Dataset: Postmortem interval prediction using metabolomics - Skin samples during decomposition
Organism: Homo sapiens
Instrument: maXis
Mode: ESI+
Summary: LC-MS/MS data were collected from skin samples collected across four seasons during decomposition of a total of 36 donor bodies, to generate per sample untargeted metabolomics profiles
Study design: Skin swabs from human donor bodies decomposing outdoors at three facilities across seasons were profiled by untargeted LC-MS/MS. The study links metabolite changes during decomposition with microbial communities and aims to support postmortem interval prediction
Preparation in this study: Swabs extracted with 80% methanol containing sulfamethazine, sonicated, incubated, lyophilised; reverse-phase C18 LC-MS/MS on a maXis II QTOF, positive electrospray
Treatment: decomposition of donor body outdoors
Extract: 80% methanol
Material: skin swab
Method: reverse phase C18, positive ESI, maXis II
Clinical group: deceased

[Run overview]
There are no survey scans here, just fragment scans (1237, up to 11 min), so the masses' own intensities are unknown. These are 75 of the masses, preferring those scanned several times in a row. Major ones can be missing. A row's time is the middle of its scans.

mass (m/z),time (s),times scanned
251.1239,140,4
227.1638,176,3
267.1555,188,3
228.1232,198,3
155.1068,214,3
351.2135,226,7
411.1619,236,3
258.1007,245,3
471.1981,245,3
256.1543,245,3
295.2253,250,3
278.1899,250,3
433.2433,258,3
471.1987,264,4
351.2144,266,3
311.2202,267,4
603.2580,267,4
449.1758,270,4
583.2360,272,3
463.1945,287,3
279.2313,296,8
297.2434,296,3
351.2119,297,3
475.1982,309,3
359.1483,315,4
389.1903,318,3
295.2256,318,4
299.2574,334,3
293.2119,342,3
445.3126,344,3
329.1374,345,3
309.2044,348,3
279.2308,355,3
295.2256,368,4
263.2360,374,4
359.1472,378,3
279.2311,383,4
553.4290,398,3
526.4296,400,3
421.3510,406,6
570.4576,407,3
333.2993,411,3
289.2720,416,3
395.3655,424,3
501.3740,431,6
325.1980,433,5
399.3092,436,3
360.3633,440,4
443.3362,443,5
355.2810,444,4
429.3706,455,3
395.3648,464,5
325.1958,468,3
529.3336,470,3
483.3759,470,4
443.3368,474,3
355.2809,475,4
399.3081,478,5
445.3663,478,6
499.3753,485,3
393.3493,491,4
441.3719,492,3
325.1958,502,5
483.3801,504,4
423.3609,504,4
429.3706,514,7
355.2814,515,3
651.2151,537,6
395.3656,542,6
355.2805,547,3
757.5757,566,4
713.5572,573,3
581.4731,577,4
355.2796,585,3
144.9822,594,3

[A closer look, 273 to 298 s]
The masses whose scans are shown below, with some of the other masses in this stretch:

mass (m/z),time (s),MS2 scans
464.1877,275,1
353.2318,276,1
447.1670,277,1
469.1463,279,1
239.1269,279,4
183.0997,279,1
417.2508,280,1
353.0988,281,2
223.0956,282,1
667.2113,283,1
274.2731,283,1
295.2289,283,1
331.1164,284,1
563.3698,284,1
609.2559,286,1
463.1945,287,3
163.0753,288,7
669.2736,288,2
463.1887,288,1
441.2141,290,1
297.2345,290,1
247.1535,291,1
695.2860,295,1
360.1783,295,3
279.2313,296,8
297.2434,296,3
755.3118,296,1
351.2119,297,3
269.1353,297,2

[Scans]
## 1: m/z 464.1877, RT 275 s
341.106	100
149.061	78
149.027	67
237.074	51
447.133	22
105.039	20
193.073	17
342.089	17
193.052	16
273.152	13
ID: Tentative composition C23H30NO9+. This scan alone may not settle the call.
Peak formulas, by exact mass: 237.074 C12H13O5+; 149.061 C9H9O2+

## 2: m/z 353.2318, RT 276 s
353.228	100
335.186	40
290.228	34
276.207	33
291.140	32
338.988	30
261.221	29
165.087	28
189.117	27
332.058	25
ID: Tentative composition C20H33O5+. This scan alone may not settle the call.

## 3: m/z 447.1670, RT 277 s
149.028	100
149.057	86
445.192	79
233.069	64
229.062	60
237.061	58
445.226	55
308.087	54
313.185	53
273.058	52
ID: Tentative composition C23H27O9+. This scan alone may not settle the call. Much of the strong signal is not assigned to this ion.

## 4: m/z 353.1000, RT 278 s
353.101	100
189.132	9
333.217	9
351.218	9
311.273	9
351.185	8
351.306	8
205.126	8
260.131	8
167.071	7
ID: Tentative composition C18H18NaO6+. Another ion of the same compound would help confirm this.

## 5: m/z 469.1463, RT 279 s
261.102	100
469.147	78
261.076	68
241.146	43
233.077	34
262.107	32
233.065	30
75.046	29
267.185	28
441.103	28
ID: Tentative composition C23H26NaO9+. Another ion of the same compound would help confirm this. Much of the strong signal is not assigned to this ion.

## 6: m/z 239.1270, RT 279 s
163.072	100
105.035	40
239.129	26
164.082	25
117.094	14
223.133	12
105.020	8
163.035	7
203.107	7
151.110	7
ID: Ion formula C13H19O4+; adduct and structure open. This scan alone may not settle the call. Much of the strong signal is not assigned to this ion.

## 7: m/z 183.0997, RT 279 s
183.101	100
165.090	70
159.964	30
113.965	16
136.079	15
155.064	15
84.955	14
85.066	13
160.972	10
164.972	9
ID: Ion formula C10H15O3+; adduct and structure open. This scan alone may not settle the call.

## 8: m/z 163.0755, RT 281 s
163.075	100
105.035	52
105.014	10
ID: Ion formula C10H11O2+; adduct and structure open. This scan alone may not settle the call.
Peak formulas, by exact mass: 163.075 C10H11O2+ precursor; 105.035 C7H5O+ (loss of C3H6O)
Ranked candidates: Allyl benzoate, C=CCOC(=O)c1ccccc1 as [M+H]+: 0.25; 3-hydroxypropyl benzoate, O=C(OCCCO)c1ccccc1 as [M+H-H2O]+: 0.11; Benzoylacetone, CC(=O)CC(=O)c1ccccc1 as [M+H]+: 0.09; other: 0.55

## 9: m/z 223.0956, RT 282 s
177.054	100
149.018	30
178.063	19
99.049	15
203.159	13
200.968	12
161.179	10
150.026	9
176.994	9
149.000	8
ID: Likely Diethyl phthalate, CCOC(=O)c1ccccc1C(=O)OCC (C12H14O4, [M+H]+). This scan alone may not settle the call.
Peak formulas, by exact mass: 177.054 C10H9O3+ (loss of C2H6O)
Ranked candidates for C12H14O4 [M+H]+: Diethyl phthalate, CCOC(=O)c1ccccc1C(=O)OCC: 0.89; other: 0.11

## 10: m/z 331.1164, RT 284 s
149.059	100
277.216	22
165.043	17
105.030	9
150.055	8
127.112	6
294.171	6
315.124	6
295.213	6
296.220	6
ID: Tentative composition C18H19O6+.
Peak formulas, by exact mass: 149.059 C9H9O2+ (loss of C9H10O4)

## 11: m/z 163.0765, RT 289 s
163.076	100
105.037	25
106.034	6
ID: Ion formula C10H11O2+; adduct and structure open. This scan alone may not settle the call.

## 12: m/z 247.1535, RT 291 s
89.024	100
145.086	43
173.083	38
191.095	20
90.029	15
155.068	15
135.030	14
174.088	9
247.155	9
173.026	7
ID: Ion C12H23O5+, likely [M+H]+ of C12H22O5; structure open. This scan alone may not settle the call.
Peak formulas, by exact mass: 247.155 C12H23O5+ precursor; 145.086 C7H13O3+ (loss of C5H10O2); 135.030 C4H7O5+ (loss of C8H16); 89.024 C3H5O3+ (loss of C9H18O2)
Ranked candidates for C12H22O5 [M+H]+: dibutyl (s)-malate, CCCCOC(=O)CC(O)C(=O)OCCCC: 0.17; butyl 2-(2-butoxy-2-oxoethoxy)acetate, CCCCOC(=O)COCC(=O)OCCCC: 0.05; other: 0.78

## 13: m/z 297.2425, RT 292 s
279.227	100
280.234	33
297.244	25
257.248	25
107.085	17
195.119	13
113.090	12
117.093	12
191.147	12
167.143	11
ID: Ion formula C18H33O3+; adduct and structure open. This scan alone may not settle the call. Much of the strong signal is not assigned to this ion.

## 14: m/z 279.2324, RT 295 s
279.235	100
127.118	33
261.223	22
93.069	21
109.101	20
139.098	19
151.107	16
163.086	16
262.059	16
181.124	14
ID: Tentative composition C18H31O2+.

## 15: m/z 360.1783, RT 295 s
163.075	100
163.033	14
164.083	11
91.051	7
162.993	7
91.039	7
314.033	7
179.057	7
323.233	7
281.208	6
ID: Ion formula C20H26NO5+; adduct and structure open. This scan alone may not settle the call.
Peak formulas, by exact mass: 163.075 C10H11O2+ (loss of C10H15NO3); 91.039 C3H7O3+

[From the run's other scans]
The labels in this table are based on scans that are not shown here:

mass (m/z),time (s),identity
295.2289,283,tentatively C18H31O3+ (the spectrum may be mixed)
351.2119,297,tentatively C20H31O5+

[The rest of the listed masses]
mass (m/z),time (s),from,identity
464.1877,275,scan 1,tentatively C23H30NO9+
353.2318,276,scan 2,tentatively C20H33O5+
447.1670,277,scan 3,tentatively C23H27O9+ (the spectrum may be mixed)
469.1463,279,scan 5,tentatively C23H26NaO9+ (the spectrum may be mixed)
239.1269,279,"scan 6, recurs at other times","probably C13H19O4+ (the spectrum may be mixed) (perhaps background, or a peak's tail)"
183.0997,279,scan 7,probably C10H15O3+
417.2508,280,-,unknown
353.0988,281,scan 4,tentatively C18H18NaO6+
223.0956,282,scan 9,"likely Diethyl phthalate, C12H14O4 [M+H]+, usually a lab contaminant"
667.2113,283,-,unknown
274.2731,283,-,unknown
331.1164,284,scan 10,tentatively C18H19O6+
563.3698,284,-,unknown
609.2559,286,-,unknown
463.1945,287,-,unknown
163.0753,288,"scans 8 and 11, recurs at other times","probably C10H11O2+ (perhaps background, or a peak's tail)"
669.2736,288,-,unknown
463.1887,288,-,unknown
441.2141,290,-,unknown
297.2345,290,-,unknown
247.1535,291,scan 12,probably C12H22O5 [M+H]+
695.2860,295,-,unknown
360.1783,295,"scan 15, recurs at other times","probably C20H26NO5+ (perhaps background, or a peak's tail)"
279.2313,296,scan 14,tentatively C18H31O2+
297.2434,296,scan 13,probably C18H33O3+ (the spectrum may be mixed)
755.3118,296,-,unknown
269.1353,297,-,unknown